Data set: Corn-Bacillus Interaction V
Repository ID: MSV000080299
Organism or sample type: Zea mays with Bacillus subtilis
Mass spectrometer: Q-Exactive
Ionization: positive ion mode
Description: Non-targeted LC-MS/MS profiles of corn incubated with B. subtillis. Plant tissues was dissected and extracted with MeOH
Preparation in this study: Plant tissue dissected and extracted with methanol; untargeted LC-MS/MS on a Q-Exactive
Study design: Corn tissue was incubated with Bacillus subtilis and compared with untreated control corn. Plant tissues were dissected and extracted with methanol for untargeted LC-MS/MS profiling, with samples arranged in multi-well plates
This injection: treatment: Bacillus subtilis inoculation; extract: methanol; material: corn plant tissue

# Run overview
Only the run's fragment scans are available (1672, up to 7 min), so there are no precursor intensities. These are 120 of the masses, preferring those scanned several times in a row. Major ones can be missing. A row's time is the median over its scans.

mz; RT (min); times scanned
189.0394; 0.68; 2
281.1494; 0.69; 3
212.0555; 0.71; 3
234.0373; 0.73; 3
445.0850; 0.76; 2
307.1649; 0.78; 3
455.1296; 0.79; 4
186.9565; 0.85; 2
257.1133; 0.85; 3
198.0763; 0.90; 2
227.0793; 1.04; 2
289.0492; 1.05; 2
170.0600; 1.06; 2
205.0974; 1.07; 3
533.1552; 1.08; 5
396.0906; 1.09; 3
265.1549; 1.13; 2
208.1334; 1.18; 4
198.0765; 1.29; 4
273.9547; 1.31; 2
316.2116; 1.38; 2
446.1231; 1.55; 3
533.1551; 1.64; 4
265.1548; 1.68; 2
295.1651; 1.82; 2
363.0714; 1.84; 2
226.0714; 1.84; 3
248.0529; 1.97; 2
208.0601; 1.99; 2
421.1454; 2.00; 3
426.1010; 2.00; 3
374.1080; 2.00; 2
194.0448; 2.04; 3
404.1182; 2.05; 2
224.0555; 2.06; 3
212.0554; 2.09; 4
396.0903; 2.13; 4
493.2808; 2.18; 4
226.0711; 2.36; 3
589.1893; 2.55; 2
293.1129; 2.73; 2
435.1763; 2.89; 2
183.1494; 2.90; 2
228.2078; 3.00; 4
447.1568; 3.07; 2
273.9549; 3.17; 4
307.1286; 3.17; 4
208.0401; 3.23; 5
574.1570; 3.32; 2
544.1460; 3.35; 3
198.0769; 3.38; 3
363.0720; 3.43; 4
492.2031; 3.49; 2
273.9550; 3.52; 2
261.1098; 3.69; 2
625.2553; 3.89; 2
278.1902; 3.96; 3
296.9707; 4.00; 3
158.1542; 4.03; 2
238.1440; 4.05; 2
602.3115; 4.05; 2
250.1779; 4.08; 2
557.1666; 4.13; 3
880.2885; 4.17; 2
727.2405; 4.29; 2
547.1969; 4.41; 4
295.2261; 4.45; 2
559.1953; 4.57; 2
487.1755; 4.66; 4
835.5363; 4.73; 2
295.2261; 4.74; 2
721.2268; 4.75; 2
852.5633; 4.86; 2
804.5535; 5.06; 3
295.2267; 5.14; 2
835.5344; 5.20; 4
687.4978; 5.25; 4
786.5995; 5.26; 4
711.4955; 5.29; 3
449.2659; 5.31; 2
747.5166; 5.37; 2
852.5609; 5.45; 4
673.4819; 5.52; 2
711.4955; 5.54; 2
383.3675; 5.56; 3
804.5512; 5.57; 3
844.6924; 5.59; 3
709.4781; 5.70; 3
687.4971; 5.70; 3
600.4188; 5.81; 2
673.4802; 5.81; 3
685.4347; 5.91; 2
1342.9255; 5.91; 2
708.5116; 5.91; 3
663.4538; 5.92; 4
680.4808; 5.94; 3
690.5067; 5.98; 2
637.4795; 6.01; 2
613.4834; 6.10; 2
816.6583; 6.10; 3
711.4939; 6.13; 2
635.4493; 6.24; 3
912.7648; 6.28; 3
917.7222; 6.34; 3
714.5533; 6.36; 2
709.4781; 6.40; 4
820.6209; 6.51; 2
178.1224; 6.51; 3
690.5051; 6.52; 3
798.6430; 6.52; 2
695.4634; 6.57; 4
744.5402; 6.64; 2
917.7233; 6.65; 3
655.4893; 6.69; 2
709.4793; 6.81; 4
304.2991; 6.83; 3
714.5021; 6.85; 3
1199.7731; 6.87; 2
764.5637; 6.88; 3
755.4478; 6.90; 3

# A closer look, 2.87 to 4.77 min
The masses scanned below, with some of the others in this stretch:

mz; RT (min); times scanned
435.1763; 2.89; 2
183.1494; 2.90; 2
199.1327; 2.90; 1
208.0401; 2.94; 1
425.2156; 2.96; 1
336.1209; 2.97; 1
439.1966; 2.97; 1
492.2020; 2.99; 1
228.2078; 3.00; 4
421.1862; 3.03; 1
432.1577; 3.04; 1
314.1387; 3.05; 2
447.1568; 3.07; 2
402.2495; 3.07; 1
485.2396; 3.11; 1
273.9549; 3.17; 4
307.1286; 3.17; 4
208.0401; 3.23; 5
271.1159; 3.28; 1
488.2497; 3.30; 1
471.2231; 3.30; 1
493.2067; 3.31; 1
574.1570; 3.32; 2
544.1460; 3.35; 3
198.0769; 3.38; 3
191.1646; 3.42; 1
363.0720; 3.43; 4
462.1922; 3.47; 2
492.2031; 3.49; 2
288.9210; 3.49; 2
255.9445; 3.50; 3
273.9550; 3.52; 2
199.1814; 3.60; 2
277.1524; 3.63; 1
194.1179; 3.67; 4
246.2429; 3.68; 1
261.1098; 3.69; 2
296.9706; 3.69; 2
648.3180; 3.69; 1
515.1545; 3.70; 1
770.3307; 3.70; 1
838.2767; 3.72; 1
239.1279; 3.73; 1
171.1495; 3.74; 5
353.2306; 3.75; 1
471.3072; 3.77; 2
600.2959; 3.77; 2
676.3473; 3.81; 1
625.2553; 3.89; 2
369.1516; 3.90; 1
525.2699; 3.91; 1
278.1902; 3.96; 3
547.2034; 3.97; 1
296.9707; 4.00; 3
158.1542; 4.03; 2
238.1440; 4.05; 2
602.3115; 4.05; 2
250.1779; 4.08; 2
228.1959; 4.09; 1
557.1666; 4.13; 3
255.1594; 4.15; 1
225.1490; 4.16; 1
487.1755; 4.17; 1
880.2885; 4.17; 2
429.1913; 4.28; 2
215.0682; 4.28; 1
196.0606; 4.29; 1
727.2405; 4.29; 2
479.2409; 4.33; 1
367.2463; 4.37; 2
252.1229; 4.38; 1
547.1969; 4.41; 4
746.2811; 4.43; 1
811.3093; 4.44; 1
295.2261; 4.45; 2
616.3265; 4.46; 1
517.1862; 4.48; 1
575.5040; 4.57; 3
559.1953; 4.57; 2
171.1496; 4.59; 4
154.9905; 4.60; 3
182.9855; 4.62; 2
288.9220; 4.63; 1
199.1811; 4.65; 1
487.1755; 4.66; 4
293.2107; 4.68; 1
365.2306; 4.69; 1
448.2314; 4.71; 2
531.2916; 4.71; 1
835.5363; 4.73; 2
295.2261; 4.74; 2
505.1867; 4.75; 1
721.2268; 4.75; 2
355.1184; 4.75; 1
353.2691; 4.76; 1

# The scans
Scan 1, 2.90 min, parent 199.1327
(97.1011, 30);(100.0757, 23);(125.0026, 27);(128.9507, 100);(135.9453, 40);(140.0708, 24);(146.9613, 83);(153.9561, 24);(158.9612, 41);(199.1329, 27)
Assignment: Best ion formula, uncertain: C11H19O3+. The call may need more than this one scan. Some main peaks are unassigned, so the spectrum may be mixed.

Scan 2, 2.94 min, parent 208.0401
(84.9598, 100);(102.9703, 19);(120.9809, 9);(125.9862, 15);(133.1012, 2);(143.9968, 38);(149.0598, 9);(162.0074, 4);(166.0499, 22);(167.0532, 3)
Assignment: Reads as calcium adduct ion (CaC7H10N3O2+). This scan alone may not settle the call. Confidence 0.68.

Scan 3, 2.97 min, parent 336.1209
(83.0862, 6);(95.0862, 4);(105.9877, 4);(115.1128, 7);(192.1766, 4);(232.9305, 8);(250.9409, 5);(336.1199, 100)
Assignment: The ion is C18H19NNaO4+. This ion alone may not settle the call.

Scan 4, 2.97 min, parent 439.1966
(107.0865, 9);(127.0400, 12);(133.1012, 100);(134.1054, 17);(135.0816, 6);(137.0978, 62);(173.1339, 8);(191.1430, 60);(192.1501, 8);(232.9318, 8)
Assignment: Best ion formula, uncertain: C22H31O9+. This ion alone may not settle the call. Confidence 0.75.
Peaks:
  191.1430 C13H19O+
  133.1012 C10H13+
  127.0400 C6H7O3+
  107.0865 C8H11+

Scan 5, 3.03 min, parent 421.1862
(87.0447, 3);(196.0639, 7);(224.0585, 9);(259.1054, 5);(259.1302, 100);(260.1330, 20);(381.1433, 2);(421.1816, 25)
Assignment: Best ion formula, uncertain: C22H29O8+. This ion alone may not settle the call. Some main peaks are unassigned, so the spectrum may be mixed.

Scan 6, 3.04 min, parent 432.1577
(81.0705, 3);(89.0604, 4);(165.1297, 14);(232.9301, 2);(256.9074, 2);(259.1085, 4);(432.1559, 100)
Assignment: Small ions: 89.0604 C4H9O2+, 81.0705 C6H9+. No formula scored well. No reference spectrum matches.

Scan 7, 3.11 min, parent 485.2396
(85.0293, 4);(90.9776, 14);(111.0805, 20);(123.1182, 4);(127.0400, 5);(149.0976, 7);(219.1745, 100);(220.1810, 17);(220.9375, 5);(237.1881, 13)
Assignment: Likely formula C24H36O10 ([M+H]+, ion C24H37O10+). This scan alone may not settle the call. Confidence 0.76.
Peaks:
  219.1745 C15H23O+
  127.0400 C6H7O3+
  111.0805 C7H11O+
  85.0293 C4H5O2+

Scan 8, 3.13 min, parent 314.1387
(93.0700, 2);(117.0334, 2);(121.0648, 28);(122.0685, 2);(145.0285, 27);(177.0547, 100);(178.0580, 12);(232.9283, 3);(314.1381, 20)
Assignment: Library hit: feruloyltyramine; C18H19NO4; [M+H]+; COc1cc(C=CC(O)=NCCc2ccc(O)cc2)ccc1O. A positional isomer or stereoisomer could give the same spectrum. Belongs to Benzenoids > Phenols.
Peaks:
  314.1381 C18H20NO4+ precursor
  177.0547 C10H9O3+
  145.0285 C9H5O2+
  121.0648 C8H9O+ (piece *CCc1ccc(O)cc1)
  117.0334 C8H5O+
  93.0700 C7H9+

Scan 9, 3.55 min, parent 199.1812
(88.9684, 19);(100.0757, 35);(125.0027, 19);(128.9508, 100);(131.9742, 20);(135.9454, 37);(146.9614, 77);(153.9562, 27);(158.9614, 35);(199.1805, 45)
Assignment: Best ion formula, uncertain: C11H23N2O+. The call may need more than this one scan. Some main peaks are unassigned, so the spectrum may be mixed.

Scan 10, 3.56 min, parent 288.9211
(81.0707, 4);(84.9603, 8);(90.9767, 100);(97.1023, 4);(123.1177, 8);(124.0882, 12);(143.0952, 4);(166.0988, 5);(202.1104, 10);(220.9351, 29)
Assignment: Likely inorganic or metal-containing ion. Confidence 0.80.

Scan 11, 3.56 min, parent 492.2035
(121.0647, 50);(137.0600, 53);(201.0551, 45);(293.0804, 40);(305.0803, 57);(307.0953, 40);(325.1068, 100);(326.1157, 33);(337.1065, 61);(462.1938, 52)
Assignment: [M+H]+ of C28H29NO7; best candidate, uncertain: COc1cc(C2Oc3c(OC)cc(C=CC(=O)NCCc4ccc(O)cc4)cc3C2CO)ccc1O. Confidence 0.54. Likely class: 2-arylbenzofuran flavonoids.
Peaks:
  462.1938 C27H28NO6+ (loss of CH2O)
  337.1065 C20H17O5+
  326.1157 C19H18O5+•
  325.1068 C19H17O5+
  307.0953 C19H15O4+
  305.0803 C19H13O4+
  293.0804 C18H13O4+
  201.0551 C12H9O3+
  137.0600 C8H9O2+
  121.0647 C8H9O+
Ranked candidates for C28H29NO7 [M+H]+:
  0.54 COc1cc(C2Oc3c(OC)cc(C=CC(=O)NCCc4ccc(O)cc4)cc3C2CO)ccc1O
  0.46 other

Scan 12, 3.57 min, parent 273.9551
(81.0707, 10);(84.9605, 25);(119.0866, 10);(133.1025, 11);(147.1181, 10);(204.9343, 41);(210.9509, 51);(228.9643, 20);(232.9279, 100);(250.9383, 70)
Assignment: Likely inorganic or metal-containing ion. This scan alone may not settle the call. Confidence 0.78.

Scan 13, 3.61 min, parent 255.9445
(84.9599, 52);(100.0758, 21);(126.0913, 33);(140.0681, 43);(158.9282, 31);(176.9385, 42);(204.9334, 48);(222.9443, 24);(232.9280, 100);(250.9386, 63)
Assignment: Likely inorganic or metal-containing ion. Confidence 0.80.

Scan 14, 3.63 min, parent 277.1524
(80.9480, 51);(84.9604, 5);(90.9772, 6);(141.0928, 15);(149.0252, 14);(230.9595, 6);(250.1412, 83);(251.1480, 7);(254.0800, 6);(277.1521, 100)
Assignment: Mass differences fit HCN to 250.1412. No formula scored well. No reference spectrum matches.

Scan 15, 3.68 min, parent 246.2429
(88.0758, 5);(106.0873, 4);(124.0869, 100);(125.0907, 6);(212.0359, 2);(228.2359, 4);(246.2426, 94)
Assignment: Best ion formula, uncertain: C14H32NO2+. This ion alone may not settle the call.

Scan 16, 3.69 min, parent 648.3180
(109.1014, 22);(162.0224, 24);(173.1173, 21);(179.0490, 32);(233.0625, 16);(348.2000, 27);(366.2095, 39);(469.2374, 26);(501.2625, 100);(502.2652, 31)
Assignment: Small ions: 109.1014 C8H13+. No formula scored well. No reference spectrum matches.

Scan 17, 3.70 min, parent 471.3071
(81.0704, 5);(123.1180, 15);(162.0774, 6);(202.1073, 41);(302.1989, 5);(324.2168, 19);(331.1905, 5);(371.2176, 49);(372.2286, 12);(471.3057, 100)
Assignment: Best ion formula, uncertain: C24H43N2O7+. Confidence 0.78.
Peaks:
  471.3057 C24H43N2O7+ precursor
  372.2286 C23H32O4+•
  371.2176 C18H31N2O6+
  324.2168 C18H30NO4+
  202.1073 C9H16NO4+
  81.0704 C6H9+

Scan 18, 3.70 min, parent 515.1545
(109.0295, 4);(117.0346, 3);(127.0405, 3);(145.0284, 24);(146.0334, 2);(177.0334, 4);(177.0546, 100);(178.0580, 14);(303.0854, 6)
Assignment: Likely formula C26H26O11 ([M+H]+, ion C26H27O11+). Confidence 0.71. Likely class: Cinnamic acids and derivatives.
Peaks:
  303.0854 C16H15O6+
  177.0546 C10H9O3+
  145.0284 C9H5O2+
Ranked candidates for C26H28O12 [M+H-H2O]+:
  0.09 COc1cc(C=CC(=O)OC2C(O)C(O)C(O)C(OC(=O)C=Cc3ccc(O)c(OC)c3)C2O)ccc1O
  0.06 COc1cc(C=CC(=O)OC2C(O)C(O)C(OC(=O)C=Cc3ccc(O)c(OC)c3)C(O)C2O)ccc1O
  0.85 other

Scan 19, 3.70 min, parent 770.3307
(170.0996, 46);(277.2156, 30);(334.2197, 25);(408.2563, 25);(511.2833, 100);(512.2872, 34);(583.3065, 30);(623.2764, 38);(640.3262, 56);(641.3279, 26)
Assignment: No formula scored well. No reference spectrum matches.

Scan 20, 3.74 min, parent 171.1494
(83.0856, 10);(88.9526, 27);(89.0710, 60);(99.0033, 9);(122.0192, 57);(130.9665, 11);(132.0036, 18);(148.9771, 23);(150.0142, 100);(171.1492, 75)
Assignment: Best ion formula, uncertain: C9H19N2O+. The call may need more than this one scan. Some main peaks are unassigned, so the spectrum may be mixed.

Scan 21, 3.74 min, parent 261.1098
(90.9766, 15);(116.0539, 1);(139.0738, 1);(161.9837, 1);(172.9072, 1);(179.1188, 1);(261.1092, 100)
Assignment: Best ion formula, uncertain: C13H18NaO4+. This ion alone may not settle the call.

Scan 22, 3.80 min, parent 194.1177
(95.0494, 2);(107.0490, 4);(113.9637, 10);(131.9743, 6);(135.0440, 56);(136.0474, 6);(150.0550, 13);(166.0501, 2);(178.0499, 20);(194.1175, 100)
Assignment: Likely formula C11H15NO2 ([M+H]+, ion C11H16NO2+). Confidence 0.74.
Peaks:
  194.1175 C11H16NO2+ precursor
  150.0550 C8H8NO2+ (loss of C3H8)
  135.0440 C8H7O2+ (loss of C3H9N)
  107.0490 C7H7O+ (loss of C4H9NO)

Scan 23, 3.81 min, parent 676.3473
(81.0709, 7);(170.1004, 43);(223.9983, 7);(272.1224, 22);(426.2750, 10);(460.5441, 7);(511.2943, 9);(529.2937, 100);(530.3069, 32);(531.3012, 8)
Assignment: Tentative formulas, best first: C27H60NNaO12PS+, score 0.77. If C27H60NNaO12PS+: assigned product ions: 529.2937 C24H50O8PS+, 511.2943 C24H47O9S+, 170.1004 C9H16NS+, 81.0709 C6H9+. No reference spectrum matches.

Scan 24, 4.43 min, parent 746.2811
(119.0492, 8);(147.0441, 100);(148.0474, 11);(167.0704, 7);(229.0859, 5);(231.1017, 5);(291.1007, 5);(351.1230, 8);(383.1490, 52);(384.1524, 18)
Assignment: Likely formula C40H40O13 ([M+NH4]+, ion C40H44NO13+). Confidence 0.99.
Peaks:
  383.1490 C22H23O6+
  351.1230 C21H19O5+
  291.1007 C19H15O3+
  231.1017 C14H15O3+
  229.0859 C14H13O3+
  167.0704 C9H11O3+
  147.0441 C9H7O2+
  119.0492 C8H7O+

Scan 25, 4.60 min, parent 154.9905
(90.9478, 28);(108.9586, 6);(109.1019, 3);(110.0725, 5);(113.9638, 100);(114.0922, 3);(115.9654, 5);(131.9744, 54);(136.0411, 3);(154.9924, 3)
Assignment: Likely inorganic or metal-containing ion. Confidence 0.80.

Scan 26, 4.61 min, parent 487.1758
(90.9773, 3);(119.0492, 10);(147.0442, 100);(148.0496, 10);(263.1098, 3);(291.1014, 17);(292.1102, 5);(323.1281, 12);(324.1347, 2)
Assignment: Likely formula C29H26O7 ([M+H]+, ion C29H27O7+). Confidence 0.74.
Peaks:
  323.1281 C20H19O4+
  291.1014 C19H15O3+
  147.0442 C9H7O2+
  119.0492 C8H7O+

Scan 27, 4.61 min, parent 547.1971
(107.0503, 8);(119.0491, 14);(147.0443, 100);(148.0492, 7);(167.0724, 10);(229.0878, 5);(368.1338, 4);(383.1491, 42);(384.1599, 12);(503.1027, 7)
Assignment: Best ion formula, uncertain: C31H31O9+. This scan alone may not settle the call. Confidence 0.74.
Peaks:
  383.1491 C22H23O6+
  147.0443 C9H7O2+
  119.0491 C8H7O+

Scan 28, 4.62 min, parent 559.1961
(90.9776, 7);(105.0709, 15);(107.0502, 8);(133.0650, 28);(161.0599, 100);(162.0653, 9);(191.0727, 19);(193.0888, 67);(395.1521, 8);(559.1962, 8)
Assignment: Best ion formula, uncertain: C32H31O9+. This ion alone may not settle the call. Confidence 0.57.
Peaks:
  559.1962 C32H31O9+ precursor
  161.0599 C10H9O2+
  133.0650 C9H9O+
  105.0709 C8H9+

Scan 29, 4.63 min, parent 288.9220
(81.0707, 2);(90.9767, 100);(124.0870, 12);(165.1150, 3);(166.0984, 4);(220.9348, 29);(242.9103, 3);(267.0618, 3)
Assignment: Likely inorganic or metal-containing ion. Confidence 0.80.

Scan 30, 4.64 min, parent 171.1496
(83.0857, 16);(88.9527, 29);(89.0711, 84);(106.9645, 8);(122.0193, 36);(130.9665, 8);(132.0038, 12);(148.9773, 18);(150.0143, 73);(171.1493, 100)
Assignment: Best ion formula, uncertain: C9H19N2O+. The call may need more than this one scan.

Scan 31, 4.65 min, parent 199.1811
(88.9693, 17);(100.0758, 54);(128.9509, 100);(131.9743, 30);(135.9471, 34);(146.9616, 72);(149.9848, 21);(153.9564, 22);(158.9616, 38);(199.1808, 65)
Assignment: Best ion formula, uncertain: C11H23N2O+. The call may need more than this one scan. Some main peaks are unassigned, so the spectrum may be mixed.

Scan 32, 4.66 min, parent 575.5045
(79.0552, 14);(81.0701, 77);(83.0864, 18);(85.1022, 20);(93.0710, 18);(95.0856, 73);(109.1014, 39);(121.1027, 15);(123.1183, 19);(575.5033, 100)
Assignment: Best ion formula, uncertain: C37H67O4+. The call may need more than this one scan. Confidence 0.65.
Peaks:
  575.5033 C37H67O4+ precursor
  109.1014 C8H13+
  95.0856 C7H11+
  85.1022 C6H13+
  83.0864 C6H11+
  81.0701 C6H9+
  79.0552 C6H7+

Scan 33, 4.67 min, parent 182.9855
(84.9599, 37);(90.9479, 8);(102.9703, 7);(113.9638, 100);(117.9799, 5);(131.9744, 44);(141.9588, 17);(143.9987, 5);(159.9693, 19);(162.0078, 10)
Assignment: Likely inorganic or metal-containing ion. Confidence 0.80.

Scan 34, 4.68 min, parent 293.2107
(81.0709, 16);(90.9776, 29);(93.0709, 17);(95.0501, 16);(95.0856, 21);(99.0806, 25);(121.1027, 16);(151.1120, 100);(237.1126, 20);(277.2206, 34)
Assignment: The ion is C18H29O3+. This scan alone may not settle the call. Confidence 0.97.
Peaks:
  151.1120 C10H15O+
  99.0806 C6H11O+
  95.0856 C7H11+
  95.0501 C6H7O+
  93.0709 C7H9+
  81.0709 C6H9+

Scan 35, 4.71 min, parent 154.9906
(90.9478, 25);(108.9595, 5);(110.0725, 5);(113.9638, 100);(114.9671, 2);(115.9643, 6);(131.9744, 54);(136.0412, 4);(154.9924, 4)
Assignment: Likely inorganic or metal-containing ion. Confidence 0.80.

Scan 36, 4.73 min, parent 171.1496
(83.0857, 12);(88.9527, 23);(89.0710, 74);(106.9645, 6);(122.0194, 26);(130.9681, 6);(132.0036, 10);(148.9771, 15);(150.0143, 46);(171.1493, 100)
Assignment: Best ion formula, uncertain: C9H19N2O+. This scan alone may not settle the call.

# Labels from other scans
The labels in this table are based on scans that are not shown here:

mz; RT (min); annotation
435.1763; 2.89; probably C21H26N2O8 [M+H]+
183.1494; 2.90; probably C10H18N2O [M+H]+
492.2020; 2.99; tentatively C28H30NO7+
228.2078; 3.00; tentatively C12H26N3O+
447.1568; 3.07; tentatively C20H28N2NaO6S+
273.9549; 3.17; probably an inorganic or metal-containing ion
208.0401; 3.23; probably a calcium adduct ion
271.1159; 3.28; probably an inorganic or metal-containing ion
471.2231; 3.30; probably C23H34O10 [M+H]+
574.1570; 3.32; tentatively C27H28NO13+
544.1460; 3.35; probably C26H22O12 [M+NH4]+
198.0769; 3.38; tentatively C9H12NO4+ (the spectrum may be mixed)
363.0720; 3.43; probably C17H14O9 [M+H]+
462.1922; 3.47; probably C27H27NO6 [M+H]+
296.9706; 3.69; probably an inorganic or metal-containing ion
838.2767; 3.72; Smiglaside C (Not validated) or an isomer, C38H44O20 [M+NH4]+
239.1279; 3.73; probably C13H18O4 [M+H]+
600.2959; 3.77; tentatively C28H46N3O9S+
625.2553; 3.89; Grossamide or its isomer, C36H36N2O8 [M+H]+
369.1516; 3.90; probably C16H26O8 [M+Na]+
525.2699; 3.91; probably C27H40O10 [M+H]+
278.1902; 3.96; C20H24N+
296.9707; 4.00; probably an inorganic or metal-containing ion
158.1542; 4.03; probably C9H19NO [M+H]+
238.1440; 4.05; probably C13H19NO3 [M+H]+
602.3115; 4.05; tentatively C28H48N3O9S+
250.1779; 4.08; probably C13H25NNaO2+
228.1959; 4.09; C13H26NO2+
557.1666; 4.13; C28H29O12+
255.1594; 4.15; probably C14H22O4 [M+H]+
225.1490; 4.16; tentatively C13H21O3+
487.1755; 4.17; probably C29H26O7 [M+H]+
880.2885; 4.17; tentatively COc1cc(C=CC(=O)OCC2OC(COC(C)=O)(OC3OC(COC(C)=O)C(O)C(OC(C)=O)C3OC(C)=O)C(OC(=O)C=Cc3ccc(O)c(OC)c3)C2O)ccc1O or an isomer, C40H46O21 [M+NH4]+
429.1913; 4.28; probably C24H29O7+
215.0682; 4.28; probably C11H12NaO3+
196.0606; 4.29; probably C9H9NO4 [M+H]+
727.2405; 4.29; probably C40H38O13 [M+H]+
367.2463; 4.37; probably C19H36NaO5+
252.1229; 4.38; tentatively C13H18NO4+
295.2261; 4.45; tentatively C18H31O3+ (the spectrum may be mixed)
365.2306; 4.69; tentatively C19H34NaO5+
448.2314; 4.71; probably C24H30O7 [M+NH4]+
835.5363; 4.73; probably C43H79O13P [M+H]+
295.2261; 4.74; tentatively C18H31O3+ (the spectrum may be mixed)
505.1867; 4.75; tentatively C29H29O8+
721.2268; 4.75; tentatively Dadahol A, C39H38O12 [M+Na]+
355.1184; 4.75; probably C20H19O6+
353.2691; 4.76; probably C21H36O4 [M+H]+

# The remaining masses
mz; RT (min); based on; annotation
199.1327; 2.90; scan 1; tentatively C11H19O3+ (the spectrum may be mixed)
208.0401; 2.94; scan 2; probably a calcium adduct ion
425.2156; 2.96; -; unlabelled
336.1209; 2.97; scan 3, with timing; probably [M+Na]+ of the molecule that gives 314.1387 (putatively feruloyltyramine)
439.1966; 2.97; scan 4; tentatively C22H31O9+
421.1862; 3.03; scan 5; tentatively C22H29O8+ (the spectrum may be mixed)
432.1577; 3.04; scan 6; unlabelled
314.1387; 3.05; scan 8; putatively feruloyltyramine, C18H19NO4 [M+H]+
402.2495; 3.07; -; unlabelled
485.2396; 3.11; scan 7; probably C24H36O10 [M+H]+
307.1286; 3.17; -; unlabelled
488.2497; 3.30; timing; probably [M+NH4]+ of the molecule that gives 471.2231 (C23H34O10)
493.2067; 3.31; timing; probably [M+Na]+ of the molecule that gives 471.2231 (C23H34O10)
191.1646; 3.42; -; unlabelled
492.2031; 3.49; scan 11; tentatively COc1cc(C2Oc3c(OC)cc(C=CC(=O)NCCc4ccc(O)cc4)cc3C2CO)ccc1O, C28H29NO7 [M+H]+
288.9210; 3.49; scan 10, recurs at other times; probably an inorganic or metal-containing ion (perhaps background, or a peak's tail)
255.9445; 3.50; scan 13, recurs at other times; probably an inorganic or metal-containing ion (perhaps background, or a peak's tail)
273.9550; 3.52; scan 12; probably an inorganic or metal-containing ion
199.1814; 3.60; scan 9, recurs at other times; tentatively C11H23N2O+ (the spectrum may be mixed) (perhaps background, or a peak's tail)
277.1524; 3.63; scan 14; unlabelled
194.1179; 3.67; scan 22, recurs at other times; probably C11H15NO2 [M+H]+ (perhaps background, or a peak's tail)
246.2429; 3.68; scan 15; tentatively C14H32NO2+
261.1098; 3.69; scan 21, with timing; probably [M+Na]+ of the molecule that gives 239.1279 (C13H18O4)
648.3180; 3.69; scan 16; unlabelled
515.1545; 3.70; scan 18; probably C26H26O11 [M+H]+
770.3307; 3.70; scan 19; unlabelled
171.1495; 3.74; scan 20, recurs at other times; tentatively C9H19N2O+ (the spectrum may be mixed) (perhaps background, or a peak's tail)
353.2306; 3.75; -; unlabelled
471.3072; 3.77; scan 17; tentatively C24H43N2O7+
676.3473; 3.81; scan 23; unlabelled
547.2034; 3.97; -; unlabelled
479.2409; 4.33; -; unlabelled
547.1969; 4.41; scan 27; tentatively C31H31O9+
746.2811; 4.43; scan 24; probably C40H40O13 [M+NH4]+
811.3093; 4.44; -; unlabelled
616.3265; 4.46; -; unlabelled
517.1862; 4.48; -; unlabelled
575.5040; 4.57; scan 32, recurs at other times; tentatively C37H67O4+ (perhaps background, or a peak's tail)
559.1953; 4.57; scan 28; tentatively C32H31O9+
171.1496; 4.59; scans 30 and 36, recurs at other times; tentatively C9H19N2O+ (perhaps background, or a peak's tail)
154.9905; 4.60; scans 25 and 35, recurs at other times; probably an inorganic or metal-containing ion (perhaps background, or a peak's tail)
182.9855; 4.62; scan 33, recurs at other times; probably an inorganic or metal-containing ion (perhaps background, or a peak's tail)
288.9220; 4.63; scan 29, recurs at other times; probably an inorganic or metal-containing ion (perhaps background, or a peak's tail)
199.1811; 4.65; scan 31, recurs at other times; tentatively C11H23N2O+ (the spectrum may be mixed) (perhaps background, or a peak's tail)
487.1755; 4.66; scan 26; probably C29H26O7 [M+H]+
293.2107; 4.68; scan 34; probably C18H29O3+
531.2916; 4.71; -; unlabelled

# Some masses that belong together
- At 3.05 min, 2 masses probably come from one molecule, putatively feruloyltyramine (C18H19NO4): 314.1387 [M+H]+ and 336.1209 [M+Na]+.
- At 3.30 min, 3 masses probably come from one molecule, C23H34O10: 471.2231 [M+H]+, 493.2067 [M+Na]+ and 488.2497 [M+NH4]+.
- At 3.73 min, 2 masses probably come from one molecule, C13H18O4: 239.1279 [M+H]+ and 261.1098 [M+Na]+.